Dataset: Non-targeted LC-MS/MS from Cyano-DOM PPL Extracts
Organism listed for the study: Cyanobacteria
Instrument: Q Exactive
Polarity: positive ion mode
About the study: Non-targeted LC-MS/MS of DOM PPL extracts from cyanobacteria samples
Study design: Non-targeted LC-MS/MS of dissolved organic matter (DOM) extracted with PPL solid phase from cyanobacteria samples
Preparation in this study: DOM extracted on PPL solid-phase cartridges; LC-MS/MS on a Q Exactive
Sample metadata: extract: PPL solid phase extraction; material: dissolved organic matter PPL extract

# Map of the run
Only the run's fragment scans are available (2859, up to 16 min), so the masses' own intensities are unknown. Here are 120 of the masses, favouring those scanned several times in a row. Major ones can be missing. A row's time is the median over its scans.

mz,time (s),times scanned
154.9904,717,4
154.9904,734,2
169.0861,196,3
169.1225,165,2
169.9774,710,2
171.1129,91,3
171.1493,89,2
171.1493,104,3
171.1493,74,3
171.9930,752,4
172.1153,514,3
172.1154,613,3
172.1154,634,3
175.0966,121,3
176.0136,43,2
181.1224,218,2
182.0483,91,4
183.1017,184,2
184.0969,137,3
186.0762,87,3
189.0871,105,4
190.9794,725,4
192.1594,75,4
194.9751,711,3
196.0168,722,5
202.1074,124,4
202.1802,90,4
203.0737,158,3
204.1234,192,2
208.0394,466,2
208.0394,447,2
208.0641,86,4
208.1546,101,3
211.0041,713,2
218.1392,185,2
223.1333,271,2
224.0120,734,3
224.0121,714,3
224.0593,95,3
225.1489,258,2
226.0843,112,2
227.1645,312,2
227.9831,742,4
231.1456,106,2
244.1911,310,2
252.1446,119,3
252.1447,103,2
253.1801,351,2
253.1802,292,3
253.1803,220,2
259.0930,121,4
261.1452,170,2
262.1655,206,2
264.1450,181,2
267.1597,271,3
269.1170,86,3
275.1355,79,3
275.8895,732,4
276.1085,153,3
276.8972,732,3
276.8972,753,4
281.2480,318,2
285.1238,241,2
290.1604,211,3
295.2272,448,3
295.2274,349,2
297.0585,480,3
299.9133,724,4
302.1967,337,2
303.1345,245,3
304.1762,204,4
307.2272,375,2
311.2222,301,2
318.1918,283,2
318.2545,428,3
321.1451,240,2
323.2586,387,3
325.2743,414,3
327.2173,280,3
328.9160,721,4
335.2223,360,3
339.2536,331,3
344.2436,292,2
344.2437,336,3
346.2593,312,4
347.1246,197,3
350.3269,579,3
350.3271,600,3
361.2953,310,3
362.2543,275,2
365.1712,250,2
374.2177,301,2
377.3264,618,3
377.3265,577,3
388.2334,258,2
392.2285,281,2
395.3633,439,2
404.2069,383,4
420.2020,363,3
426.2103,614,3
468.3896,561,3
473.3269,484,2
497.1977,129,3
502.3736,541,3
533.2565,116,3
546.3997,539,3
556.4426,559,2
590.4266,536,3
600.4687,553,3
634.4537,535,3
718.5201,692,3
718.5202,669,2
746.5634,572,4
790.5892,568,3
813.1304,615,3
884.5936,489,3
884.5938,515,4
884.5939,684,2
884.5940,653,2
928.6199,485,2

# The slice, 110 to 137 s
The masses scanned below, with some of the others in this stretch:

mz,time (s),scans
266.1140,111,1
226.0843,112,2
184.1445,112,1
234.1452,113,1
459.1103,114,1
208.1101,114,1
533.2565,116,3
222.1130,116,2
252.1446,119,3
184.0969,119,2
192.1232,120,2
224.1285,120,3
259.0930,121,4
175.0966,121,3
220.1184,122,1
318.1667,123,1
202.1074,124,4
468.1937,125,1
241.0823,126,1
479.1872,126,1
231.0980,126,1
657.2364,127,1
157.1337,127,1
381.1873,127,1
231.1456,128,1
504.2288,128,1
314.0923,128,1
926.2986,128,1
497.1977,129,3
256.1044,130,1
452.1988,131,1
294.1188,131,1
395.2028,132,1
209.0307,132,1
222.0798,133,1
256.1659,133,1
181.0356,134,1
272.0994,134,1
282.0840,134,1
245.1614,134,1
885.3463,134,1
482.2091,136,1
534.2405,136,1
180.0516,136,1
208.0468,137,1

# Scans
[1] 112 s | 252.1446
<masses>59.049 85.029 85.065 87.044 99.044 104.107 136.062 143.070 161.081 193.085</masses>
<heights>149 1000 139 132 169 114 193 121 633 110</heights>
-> Likely formula C10H18O6 ([M+NH4]+, ion C10H22NO6+). (p = 0.91).
Fragment ions:
- 161.081: C7H13O4+ (loss of C3H9NO2)
- 143.070: C7H11O3+
- 99.044: C5H7O2+
- 87.044: C4H7O2+
- 85.065: C5H9O+
- 85.029: C4H5O2+
- 59.049: C3H7O+

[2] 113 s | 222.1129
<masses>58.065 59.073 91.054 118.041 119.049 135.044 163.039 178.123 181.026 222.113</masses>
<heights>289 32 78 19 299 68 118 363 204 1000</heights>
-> Composition C12H16NO3+; not identified further. (p = 1.00).
Structure candidates for C12H16NO3 [M]+, most likely first:
- C[N+](C)(C)CC(=O)c1ccc(C(=O)O)cc1 (in silico), p=9%
- C[N+](C)(C)C(C(=O)O)C(=O)c1ccccc1 (in silico), p=7%
- not listed, p=84%
Fragment ions:
- 222.113: C12H16NO3+ (precursor)
- 178.123: C11H16NO+ (loss of CO2)
- 163.039: C9H7O3+ (loss of C3H9N)
- 135.044: C8H7O2+ (loss of C4H9NO)
- 119.049: C8H7O+
- 91.054: C7H7+
- 58.065: C3H8N+

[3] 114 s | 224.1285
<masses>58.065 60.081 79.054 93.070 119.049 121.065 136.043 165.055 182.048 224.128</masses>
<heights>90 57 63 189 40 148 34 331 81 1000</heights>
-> Composition C12H18NO3+; not identified further. (p = 1.00).
Structure candidates for C12H18NO3 [M]+, most likely first:
- tyrosine betaine, C[N+](C)(C)C(Cc1ccc(O)cc1)C(=O)O, p=10%
- C[N+](C)(C)CC(OC(=O)O)c1ccccc1 (in silico), p=5%
- not listed, p=85%
Fragment ions:
- 224.128: C12H18NO3+ (precursor)
- 165.055: C9H9O3+ (loss of C3H9N)
- 121.065: C8H9O+
- 119.049: C8H7O+
- 93.070: C7H9+
- 79.054: C6H7+
- 60.081: C3H10N+
- 58.065: C3H8N+

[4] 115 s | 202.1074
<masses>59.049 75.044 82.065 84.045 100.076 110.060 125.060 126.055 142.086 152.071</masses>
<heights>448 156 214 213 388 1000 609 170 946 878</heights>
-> Composition C9H16NO4+; not identified further. (p = 0.93).
Fragment ions:
- 152.071: C8H10NO2+
- 142.086: C7H12NO2+ (loss of C2H4O2)
- 126.055: C6H8NO2+ (loss of C3H8O2)
- 125.060: C7H9O2+ (loss of C2H7NO2)
- 110.060: C6H8NO+ (loss of C3H8O3)
- 100.076: C5H10NO+
- 84.045: C4H6NO+
- 82.065: C5H8N+
- 75.044: C3H7O2+
- 59.049: C3H7O+

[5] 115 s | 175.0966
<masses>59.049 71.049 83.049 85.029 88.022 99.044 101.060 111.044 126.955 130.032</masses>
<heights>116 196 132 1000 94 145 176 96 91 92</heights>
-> Composition C8H15O4+; not identified further. (p = 1.00).
Fragment ions:
- 111.044: C6H7O2+
- 101.060: C5H9O2+ (loss of C3H6O2)
- 99.044: C5H7O2+ (loss of C3H8O2)
- 85.029: C4H5O2+ (loss of C4H10O2)
- 83.049: C5H7O+ (loss of C3H8O3)
- 71.049: C4H7O+
- 59.049: C3H7O+

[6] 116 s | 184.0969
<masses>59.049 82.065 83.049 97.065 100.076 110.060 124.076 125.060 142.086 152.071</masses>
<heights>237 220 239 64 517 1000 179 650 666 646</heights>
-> Composition C9H14NO3+; not identified further. (p = 0.99).
Fragment ions:
- 152.071: C8H10NO2+ (loss of CH4O)
- 142.086: C7H12NO2+ (loss of C2H2O)
- 125.060: C7H9O2+ (loss of C2H5NO)
- 124.076: C7H10NO+ (loss of C2H4O2)
- 110.060: C6H8NO+ (loss of C3H6O2)
- 100.076: C5H10NO+ (loss of C4H4O2)
- 97.065: C6H9O+ (loss of C3H5NO2)
- 83.049: C5H7O+
- 82.065: C5H8N+
- 59.049: C3H7O+

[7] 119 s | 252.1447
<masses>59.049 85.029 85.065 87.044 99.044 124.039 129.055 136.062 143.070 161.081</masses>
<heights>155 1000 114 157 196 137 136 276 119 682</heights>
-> Likely formula C10H18O6 ([M+NH4]+, ion C10H22NO6+). (p = 0.91).
Fragment ions:
- 161.081: C7H13O4+ (loss of C3H9NO2)
- 143.070: C7H11O3+
- 129.055: C6H9O3+
- 99.044: C5H7O2+
- 87.044: C4H7O2+
- 85.065: C5H9O+
- 85.029: C4H5O2+
- 59.049: C3H7O+

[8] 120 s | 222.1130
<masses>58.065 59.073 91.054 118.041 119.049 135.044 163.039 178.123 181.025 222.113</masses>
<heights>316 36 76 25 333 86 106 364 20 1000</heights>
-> Composition C12H16NO3+; not identified further. (p = 1.00).
Structure candidates for C12H16NO3 [M]+, most likely first:
- C[N+](C)(C)CC(=O)c1ccc(C(=O)O)cc1 (in silico), p=9%
- C[N+](C)(C)C(C(=O)O)C(=O)c1ccccc1 (in silico), p=7%
- not listed, p=84%
Fragment ions:
- 222.113: C12H16NO3+ (precursor)
- 178.123: C11H16NO+ (loss of CO2)
- 163.039: C9H7O3+ (loss of C3H9N)
- 135.044: C8H7O2+ (loss of C4H9NO)
- 119.049: C8H7O+
- 91.054: C7H7+
- 58.065: C3H8N+

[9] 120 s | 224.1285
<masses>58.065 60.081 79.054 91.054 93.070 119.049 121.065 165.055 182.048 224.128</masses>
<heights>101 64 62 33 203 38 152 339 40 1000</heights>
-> Composition C12H18NO3+; not identified further. (p = 1.00).
Fragment ions:
- 224.128: C12H18NO3+ (precursor)
- 165.055: C9H9O3+ (loss of C3H9N)
- 121.065: C8H9O+
- 119.049: C8H7O+
- 93.070: C7H9+
- 91.054: C7H7+
- 79.054: C6H7+
- 60.081: C3H10N+
- 58.065: C3H8N+

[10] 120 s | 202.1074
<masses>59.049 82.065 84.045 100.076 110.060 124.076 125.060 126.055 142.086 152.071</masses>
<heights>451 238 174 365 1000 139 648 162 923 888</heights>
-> Composition C9H16NO4+; not identified further. (p = 0.93).
Fragment ions:
- 152.071: C8H10NO2+
- 142.086: C7H12NO2+ (loss of C2H4O2)
- 126.055: C6H8NO2+ (loss of C3H8O2)
- 125.060: C7H9O2+ (loss of C2H7NO2)
- 124.076: C7H10NO+ (loss of C2H6O3)
- 110.060: C6H8NO+ (loss of C3H8O3)
- 100.076: C5H10NO+
- 84.045: C4H6NO+
- 82.065: C5H8N+
- 59.049: C3H7O+

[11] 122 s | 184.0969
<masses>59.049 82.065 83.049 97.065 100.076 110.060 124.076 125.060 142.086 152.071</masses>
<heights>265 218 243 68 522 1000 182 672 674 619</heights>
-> Composition C9H14NO3+; not identified further. May be an in-source fragment. (p = 0.99).
Fragment ions:
- 152.071: C8H10NO2+ (loss of CH4O)
- 142.086: C7H12NO2+ (loss of C2H2O)
- 125.060: C7H9O2+ (loss of C2H5NO)
- 124.076: C7H10NO+ (loss of C2H4O2)
- 110.060: C6H8NO+ (loss of C3H6O2)
- 100.076: C5H10NO+ (loss of C4H4O2)
- 97.065: C6H9O+ (loss of C3H5NO2)
- 83.049: C5H7O+
- 82.065: C5H8N+
- 59.049: C3H7O+

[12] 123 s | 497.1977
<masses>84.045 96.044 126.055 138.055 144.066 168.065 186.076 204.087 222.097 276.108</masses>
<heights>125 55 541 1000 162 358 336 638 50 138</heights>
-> [M+H]+, C19H32N2O13, CC(=O)NC1C(OC2C(CO)OC(O)C(NC(C)=O)C2OC(C)C(=O)O)OC(CO)C(O)C1O, (NAG)(NAM)-None [level 2]. (Organic oxygen compounds / Organooxygen compounds).
Fragment ions:
- 276.108: C11H18NO7+ from *C1C(CO)OC(O)C(NC(C)=O)C1OC(C)C(=O)O
- 204.087: C8H14NO5+ HexNAc oxonium
- 186.076: C8H12NO4+
- 168.065: C8H10NO3+
- 144.066: C6H10NO3+
- 138.055: C7H8NO2+
- 126.055: C6H8NO2+
- 84.045: C4H6NO+

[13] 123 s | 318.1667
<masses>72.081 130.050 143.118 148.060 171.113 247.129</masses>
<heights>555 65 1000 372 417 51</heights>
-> Tentatively Ala-Val-Glu, CC(N)C(=O)NC(C(=O)NC(CCC(=O)O)C(=O)O)C(C)C or a related isomer (C13H23N3O6, [M+H]+). (p = 0.52). Likely class: Polypeptides.
Structure candidates for C13H23N3O6 [M+H]+, most likely first:
- Ala-Val-Glu, CC(N)C(=O)NC(C(=O)NC(CCC(=O)O)C(=O)O)C(C)C, p=34%
- not listed, p=66%
Fragment ions:
- 247.129: C10H19N2O5+ (loss of C3H5NO)
- 171.113: C8H15N2O2+
- 148.060: C5H10NO4+
- 143.118: C7H15N2O+
- 130.050: C5H8NO3+
- 72.081: C4H10N+

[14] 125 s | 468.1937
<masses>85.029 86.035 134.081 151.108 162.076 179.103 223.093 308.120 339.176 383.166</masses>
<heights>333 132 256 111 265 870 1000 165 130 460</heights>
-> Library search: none. Tentative formulas, best first: C16H30N5O11+, score 0.11. Fragments with one fitting formula: 151.108 C5H15N2O3+, 134.081 C5H12NO3+, 85.029 C4H5O2+.

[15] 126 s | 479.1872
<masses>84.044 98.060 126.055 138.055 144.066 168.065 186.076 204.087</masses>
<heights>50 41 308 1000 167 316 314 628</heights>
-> Appears at about the same time as scan 12, and together they fit one molecule, C19H32N2O13, as [M+H]+ there and [M+H-H2O]+ here. [M+H-H2O]+ of C19H32N2O13; probably (NAG)(NAM)-None, CC(=O)NC1C(OC2C(CO)OC(O)C(NC(C)=O)C2OC(C)C(=O)O)OC(CO)C(O)C1O or a near isomer. (p = 0.82). Likely class: Organooxygen compounds.
Structure candidates, most likely first:
- (NAG)(NAM)-None, CC(=O)NC1C(OC2C(CO)OC(O)C(NC(C)=O)C2OC(C)C(=O)O)OC(CO)C(O)C1O as [M+H-H2O]+, p=48%
- (NAG)(anNAM)-None, CC(=O)NC1C(OC2C3COC(O3)C(NC(C)=O)C2OC(C)C(=O)O)OC(CO)C(O)C1O as [M+H]+, p=7%
- beta-MurNAc-(1->4)-GlcpNAc, CC(=O)NC1C(O)OC(CO)C(OC2OC(CO)C(O)C(OC(C)C(=O)O)C2NC(C)=O)C1O as [M+H-H2O]+, p=7%
- CC(=O)NC1C(OC(=O)C(C)OC2C(O)C(CO)OC(O)C2NC(C)=O)OC(CO)C(O)C1O as [M+H-H2O]+, p=3%
- not listed, p=35%
Fragment ions:
- 204.087: C8H14NO5+
- 186.076: C8H12NO4+
- 168.065: C8H10NO3+
- 144.066: C6H10NO3+
- 138.055: C7H8NO2+
- 126.055: C6H8NO2+
- 98.060: C5H8NO+
- 84.044: C4H6NO+

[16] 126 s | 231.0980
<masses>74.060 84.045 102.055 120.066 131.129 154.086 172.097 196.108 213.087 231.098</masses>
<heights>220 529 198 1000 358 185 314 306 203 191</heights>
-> Composition C9H15N2O5+; not identified further. (p = 0.99). Likely class: Carboxylic acids and derivatives.
Fragment ions:
- 231.098: C9H15N2O5+ (precursor)
- 213.087: C9H13N2O4+ (loss of H2O)
- 172.097: C8H14NO3+ (loss of CHNO2)
- 154.086: C8H12NO2+ (loss of CH3NO3)
- 120.066: C4H10NO3+
- 102.055: C4H8NO2+
- 84.045: C4H6NO+
- 74.060: C3H8NO+

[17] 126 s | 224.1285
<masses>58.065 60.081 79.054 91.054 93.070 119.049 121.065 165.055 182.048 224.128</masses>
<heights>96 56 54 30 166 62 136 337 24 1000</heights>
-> Composition C12H18NO3+; not identified further. (p = 1.00).
Fragment ions:
- 224.128: C12H18NO3+ (precursor)
- 165.055: C9H9O3+ (loss of C3H9N)
- 121.065: C8H9O+
- 119.049: C8H7O+
- 93.070: C7H9+
- 91.054: C7H7+
- 79.054: C6H7+
- 60.081: C3H10N+
- 58.065: C3H8N+

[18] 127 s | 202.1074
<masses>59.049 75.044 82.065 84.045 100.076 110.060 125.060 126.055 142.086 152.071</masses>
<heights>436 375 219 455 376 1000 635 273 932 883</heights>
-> Composition C9H16NO4+; not identified further. (p = 0.93).
Fragment ions:
- 152.071: C8H10NO2+
- 142.086: C7H12NO2+ (loss of C2H4O2)
- 126.055: C6H8NO2+ (loss of C3H8O2)
- 125.060: C7H9O2+ (loss of C2H7NO2)
- 110.060: C6H8NO+ (loss of C3H8O3)
- 100.076: C5H10NO+
- 84.045: C4H6NO+
- 82.065: C5H8N+
- 75.044: C3H7O2+
- 59.049: C3H7O+

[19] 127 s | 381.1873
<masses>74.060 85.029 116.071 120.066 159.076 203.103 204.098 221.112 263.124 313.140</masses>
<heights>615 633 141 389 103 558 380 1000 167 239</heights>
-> Likely formula C15H28N2O9 ([M+H]+, ion C15H29N2O9+). (p = 0.98).
Fragment ions:
- 313.140: C14H21N2O6+
- 263.124: C10H19N2O6+
- 203.103: C8H15N2O4+
- 159.076: C6H11N2O3+
- 120.066: C4H10NO3+
- 116.071: C5H10NO2+
- 85.029: C4H5O2+
- 74.060: C3H8NO+

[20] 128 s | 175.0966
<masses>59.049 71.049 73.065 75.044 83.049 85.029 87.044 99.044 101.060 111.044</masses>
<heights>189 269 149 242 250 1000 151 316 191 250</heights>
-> Composition C8H15O4+; not identified further. (p = 1.00).
Fragment ions:
- 111.044: C6H7O2+
- 101.060: C5H9O2+ (loss of C3H6O2)
- 99.044: C5H7O2+ (loss of C3H8O2)
- 87.044: C4H7O2+ (loss of C4H8O2)
- 85.029: C4H5O2+ (loss of C4H10O2)
- 83.049: C5H7O+ (loss of C3H8O3)
- 75.044: C3H7O2+
- 73.065: C4H9O+
- 71.049: C4H7O+
- 59.049: C3H7O+

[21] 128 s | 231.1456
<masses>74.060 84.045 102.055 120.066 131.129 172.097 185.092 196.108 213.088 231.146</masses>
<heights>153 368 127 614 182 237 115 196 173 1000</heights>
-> Best ion formula, uncertain: C9H19N4O3+. (p = 0.82).
Fragment ions:
- 231.146: C9H19N4O3+ (precursor)
- 196.108: C9H14N3O2+ (loss of H2O + NH3)
- 185.092: C8H13N2O3+ (loss of CH6N2)
- 172.097: C8H14NO3+ (loss of CH5N3)
- 131.129: C5H15N4+
- 120.066: C4H10NO3+
- 102.055: C4H8NO2+
- 84.045: C4H6NO+
- 74.060: C3H8NO+

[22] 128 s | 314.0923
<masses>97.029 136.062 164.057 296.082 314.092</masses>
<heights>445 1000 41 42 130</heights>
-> Likely formula C11H15N5O4S ([M+H]+, ion C11H16N5O4S+). (p = 0.99). Likely class: 5'-deoxyribonucleosides.
Fragment ions:
- 314.092: C11H16N5O4S+ (precursor)
- 296.082: C11H14N5O3S+ (loss of H2O)
- 164.057: C6H6N5O+
- 136.062: C5H6N5+
- 97.029: C5H5O2+

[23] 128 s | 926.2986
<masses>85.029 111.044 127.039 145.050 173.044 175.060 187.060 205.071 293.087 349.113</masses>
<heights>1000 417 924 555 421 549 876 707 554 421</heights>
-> Best ion formula, uncertain: C34H56NO28+. (p = 0.65).
Fragment ions:
- 349.113: C14H21O10+
- 293.087: C11H17O9+
- 205.071: C8H13O6+
- 187.060: C8H11O5+
- 175.060: C7H11O5+
- 173.044: C7H9O5+
- 145.050: C6H9O4+
- 127.039: C6H7O3+
- 111.044: C6H7O2+
- 85.029: C4H5O2+

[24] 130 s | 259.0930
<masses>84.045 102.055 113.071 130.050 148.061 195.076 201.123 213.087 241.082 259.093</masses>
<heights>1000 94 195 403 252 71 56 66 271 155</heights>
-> Tentatively Glu-glu, NC(CCC(=O)O)C(=O)NC(CCC(=O)O)C(=O)O or a related isomer (C10H16N2O7, [M+H-H2O]+). (p = 0.53). Likely class: Carboxylic acids and derivatives.
Fragment ions:
- 259.093: C10H15N2O6+ (precursor)
- 241.082: C10H13N2O5+ (loss of H2O)
- 213.087: C9H13N2O4+ (loss of CH2O2)
- 195.076: C9H11N2O3+ (loss of CH2O2 + H2O)
- 148.061: C5H10NO4+
- 130.050: C5H8NO3+
- 113.071: C5H9N2O+
- 102.055: C4H8NO2+
- 84.045: C4H6NO+

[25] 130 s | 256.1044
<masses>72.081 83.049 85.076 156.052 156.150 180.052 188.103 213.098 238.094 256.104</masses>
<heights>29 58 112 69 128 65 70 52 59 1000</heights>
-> Likely formula C9H13N5O4 ([M+H]+, ion C9H14N5O4+). (p = 0.87).
Structure candidates for C9H13N5O4 [M+H]+, most likely first:
- ganciclovir, Nc1nc2c(ncn2COC(CO)CO)c(=O)[nH]1, p=25%
- Nc1nc2c(c(=O)[nH]1)NCC(C(=O)C(O)CO)N2, p=5%
- not listed, p=70%
Fragment ions:
- 256.104: C9H14N5O4+ (precursor)
- 238.094: C9H12N5O3+ (loss of H2O)
- 213.098: C8H13N4O3+ (loss of HNCO)
- 188.103: C7H14N3O3+ (loss of C2N2O)
- 180.052: C6H6N5O2+ (loss of C3H8O2)
- 85.076: C4H9N2+
- 83.049: C5H7O+
- 72.081: C4H10N+

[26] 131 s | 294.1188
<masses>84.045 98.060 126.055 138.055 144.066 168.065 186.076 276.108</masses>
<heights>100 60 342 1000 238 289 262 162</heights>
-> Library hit: N-Acetylmuramic Acid; C11H19NO8; [M+H]+; CC(=O)NC1C(O)OC(CO)C(O)C1OC(C)C(=O)O. Stereochemistry is not determined. Belongs to Organic oxygen compounds / Organooxygen compounds.
Fragment ions:
- 276.108: C11H18NO7+ (loss of H2O)
- 186.076: C8H12NO4+
- 168.065: C8H10NO3+
- 144.066: C6H10NO3+
- 138.055: C7H8NO2+
- 126.055: C6H8NO2+
- 98.060: C5H8NO+
- 84.045: C4H6NO+

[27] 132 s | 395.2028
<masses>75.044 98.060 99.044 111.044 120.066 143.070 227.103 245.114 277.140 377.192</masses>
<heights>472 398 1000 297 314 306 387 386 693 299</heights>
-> Likely formula C16H30N2O9 ([M+H]+, ion C16H31N2O9+). (p = 0.85).
Fragment ions:
- 377.192: C16H29N2O8+ (loss of H2O)
- 277.140: C11H21N2O6+
- 245.114: C10H17N2O5+
- 143.070: C7H11O3+
- 120.066: C4H10NO3+
- 111.044: C6H7O2+
- 99.044: C5H7O2+
- 98.060: C5H8NO+
- 75.044: C3H7O2+

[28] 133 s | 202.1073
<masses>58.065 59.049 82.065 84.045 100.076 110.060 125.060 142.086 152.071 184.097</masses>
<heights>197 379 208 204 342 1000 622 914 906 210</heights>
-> Composition C9H16NO4+; not identified further. (p = 0.93).
Fragment ions:
- 184.097: C9H14NO3+ (loss of H2O)
- 152.071: C8H10NO2+
- 142.086: C7H12NO2+ (loss of C2H4O2)
- 125.060: C7H9O2+ (loss of C2H7NO2)
- 110.060: C6H8NO+ (loss of C3H8O3)
- 100.076: C5H10NO+
- 84.045: C4H6NO+
- 82.065: C5H8N+
- 59.049: C3H7O+
- 58.065: C3H8N+

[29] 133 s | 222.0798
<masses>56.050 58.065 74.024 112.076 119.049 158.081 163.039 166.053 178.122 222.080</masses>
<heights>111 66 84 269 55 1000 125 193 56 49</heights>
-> Likely formula C8H15NO4S ([M+H]+, ion C8H16NO4S+). (p = 1.00). Likely class: Carboxylic acids and derivatives.
Structure candidates for C8H15NO4S [M+H]+, most likely first:
- CCC(=O)NC(CCS(C)=O)C(=O)O (in silico), p=20%
- not listed, p=80%
Fragment ions:
- 222.080: C8H16NO4S+ (precursor)
- 166.053: C5H12NO3S+ (loss of C3H4O)
- 158.081: C7H12NO3+ (loss of CH4OS)
- 119.049: C8H7O+
- 112.076: C6H10NO+
- 74.024: C2H4NO2+
- 58.065: C3H8N+
- 56.050: C3H6N+

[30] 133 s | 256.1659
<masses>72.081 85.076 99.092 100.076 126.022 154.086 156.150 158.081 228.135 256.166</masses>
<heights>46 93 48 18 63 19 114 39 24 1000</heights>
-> Best ion formula, uncertain: C12H22N3O3+. (p = 0.60).
Fragment ions:
- 256.166: C12H22N3O3+ (precursor)
- 228.135: C10H18N3O3+ (loss of C2H4)
- 158.081: C7H12NO3+ (loss of C5H10N2)
- 156.150: C8H18N3+
- 154.086: C8H12NO2+
- 100.076: C5H10NO+
- 99.092: C5H11N2+
- 85.076: C4H9N2+
- 72.081: C4H10N+

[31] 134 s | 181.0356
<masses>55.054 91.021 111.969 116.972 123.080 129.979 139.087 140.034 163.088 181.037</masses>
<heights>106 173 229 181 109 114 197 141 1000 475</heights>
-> Composition C6H5N4O3+; not identified further. May be an in-source fragment.

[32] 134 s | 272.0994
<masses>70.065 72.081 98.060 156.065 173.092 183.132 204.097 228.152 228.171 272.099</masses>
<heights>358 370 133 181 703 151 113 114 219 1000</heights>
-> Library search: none. Tentative formulas, best first: C9H14N5O5+, score 0.73. Top candidate: [M+H]+ of C9H13N5O5. If C9H14N5O5+: fragments: 204.097 C7H14N3O4+, 173.092 C7H13N2O3+, 156.065 C7H10NO3+, 98.060 C5H8NO+, 72.081 C4H10N+, 70.065 C4H8N+.

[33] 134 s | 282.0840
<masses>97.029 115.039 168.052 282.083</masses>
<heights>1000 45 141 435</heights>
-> Likely formula C10H11N5O5 ([M+H]+, ion C10H12N5O5+). (p = 0.89).
Structure candidates, most likely first:
- Nc1nc2c(nc3n2C2OC(CO3)C(O)C2O)c(=O)[nH]1 as [M+H]+, p=17%
- 8-hydroxyguanosine, Nc1nc2c([nH]c(=O)n2C2OC(CO)C(O)C2O)c(=O)[nH]1 as [M+H-H2O]+, p=14%
- not listed, p=69%
Fragment ions:
- 282.083: C10H12N5O5+ (precursor)
- 168.052: C5H6N5O2+
- 115.039: C5H7O3+
- 97.029: C5H5O2+

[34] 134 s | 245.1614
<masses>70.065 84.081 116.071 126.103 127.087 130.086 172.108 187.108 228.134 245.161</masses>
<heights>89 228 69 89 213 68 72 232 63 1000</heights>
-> Likely formula C10H20N4O3 ([M+H]+, ion C10H21N4O3+). (p = 0.84). Likely class: Carboxylic acids and derivatives.
Structure candidates for C10H20N4O3 [M+H]+, most likely first:
- CCC(=O)NC(CCCCN=C(N)N)C(=O)O (in silico), p=19%
- not listed, p=81%
Fragment ions:
- 245.161: C10H21N4O3+ (precursor)
- 228.134: C10H18N3O3+ (loss of NH3)
- 187.108: C8H15N2O3+ (loss of C2H6N2)
- 172.108: C7H14N3O2+ (loss of C3H7NO)
- 130.086: C6H12NO2+
- 127.087: C6H11N2O+
- 126.103: C6H12N3+
- 116.071: C5H10NO2+
- 84.081: C5H10N+
- 70.065: C4H8N+

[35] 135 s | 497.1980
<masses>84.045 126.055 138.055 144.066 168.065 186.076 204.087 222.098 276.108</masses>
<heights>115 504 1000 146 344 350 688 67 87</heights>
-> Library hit: (NAG)(NAM)-None; C19H32N2O13; [M+H]+; CC(=O)NC1C(OC2C(CO)OC(O)C(NC(C)=O)C2OC(C)C(=O)O)OC(CO)C(O)C1O. Compound class: Organic oxygen compounds / Organooxygen compounds.
Fragment ions:
- 276.108: C11H18NO7+ from *C1C(CO)OC(O)C(NC(C)=O)C1OC(C)C(=O)O
- 204.087: C8H14NO5+ HexNAc oxonium
- 186.076: C8H12NO4+
- 168.065: C8H10NO3+
- 144.066: C6H10NO3+
- 138.055: C7H8NO2+
- 126.055: C6H8NO2+
- 84.045: C4H6NO+

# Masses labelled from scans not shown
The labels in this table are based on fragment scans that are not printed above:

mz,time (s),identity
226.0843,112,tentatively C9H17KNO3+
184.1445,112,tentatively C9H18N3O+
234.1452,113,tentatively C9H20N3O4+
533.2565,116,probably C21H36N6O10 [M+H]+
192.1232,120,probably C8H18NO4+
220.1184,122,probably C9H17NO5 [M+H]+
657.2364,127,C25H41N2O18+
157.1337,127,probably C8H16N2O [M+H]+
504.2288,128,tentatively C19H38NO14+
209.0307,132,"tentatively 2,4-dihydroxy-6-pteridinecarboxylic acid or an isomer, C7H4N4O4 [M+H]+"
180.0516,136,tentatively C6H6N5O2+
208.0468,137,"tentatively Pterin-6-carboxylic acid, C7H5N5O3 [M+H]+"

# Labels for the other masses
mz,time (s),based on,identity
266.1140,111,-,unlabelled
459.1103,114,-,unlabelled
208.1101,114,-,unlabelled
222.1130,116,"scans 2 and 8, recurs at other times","C12H16NO3+ (perhaps background, or a peak's tail)"
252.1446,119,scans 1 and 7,probably C10H18O6 [M+NH4]+
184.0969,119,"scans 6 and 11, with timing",probably [M+H-2H2O]+ of the molecule that gives 220.1184 (C9H17NO5)
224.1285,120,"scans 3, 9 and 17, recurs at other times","C12H18NO3+ (perhaps background, or a peak's tail)"
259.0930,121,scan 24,"tentatively Glu-glu or an isomer, C10H16N2O7 [M+H-H2O]+"
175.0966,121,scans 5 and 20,C8H15O4+
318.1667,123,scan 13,"tentatively Ala-Val-Glu or an isomer, C13H23N3O6 [M+H]+"
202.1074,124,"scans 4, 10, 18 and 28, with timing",probably [M+H-H2O]+ of the molecule that gives 220.1184 (C9H17NO5)
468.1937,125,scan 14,unlabelled
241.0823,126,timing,probably [M+H-2H2O]+ of the molecule that gives 259.0930 (tentatively Glu-glu or an isomer)
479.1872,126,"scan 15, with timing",probably [M+H-H2O]+ of the molecule that gives 497.1977 (putatively (NAG)(NAM)-None)
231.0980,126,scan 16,C9H15N2O5+
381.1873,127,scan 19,probably C15H28N2O9 [M+H]+
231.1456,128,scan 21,tentatively C9H19N4O3+
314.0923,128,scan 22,probably C11H15N5O4S [M+H]+
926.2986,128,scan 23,tentatively C34H56NO28+
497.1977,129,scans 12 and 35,"putatively (NAG)(NAM)-None, C19H32N2O13 [M+H]+"
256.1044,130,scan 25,probably C9H13N5O4 [M+H]+
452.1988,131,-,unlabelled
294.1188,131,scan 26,"putatively N-Acetylmuramic Acid, C11H19NO8 [M+H]+"
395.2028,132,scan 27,probably C16H30N2O9 [M+H]+
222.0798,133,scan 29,probably C8H15NO4S [M+H]+
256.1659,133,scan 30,tentatively C12H22N3O3+
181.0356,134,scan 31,probably C6H5N4O3+
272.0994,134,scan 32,unlabelled
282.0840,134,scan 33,probably C10H11N5O5 [M+H]+
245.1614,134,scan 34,probably C10H20N4O3 [M+H]+
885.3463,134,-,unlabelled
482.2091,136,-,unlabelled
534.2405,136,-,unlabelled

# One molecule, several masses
- At 121 s, 2 masses probably come from one molecule, tentatively Glu-glu or an isomer (C10H16N2O7): 259.0930 [M+H-H2O]+ and 241.0823 [M+H-2H2O]+.
- At 122 s, 3 masses probably come from one molecule, C9H17NO5: 220.1184 [M+H]+, 202.1074 [M+H-H2O]+ and 184.0969 [M+H-2H2O]+.
- At 129 s, 2 masses probably come from one molecule, putatively (NAG)(NAM)-None (C19H32N2O13): 497.1977 [M+H]+ and 479.1872 [M+H-H2O]+.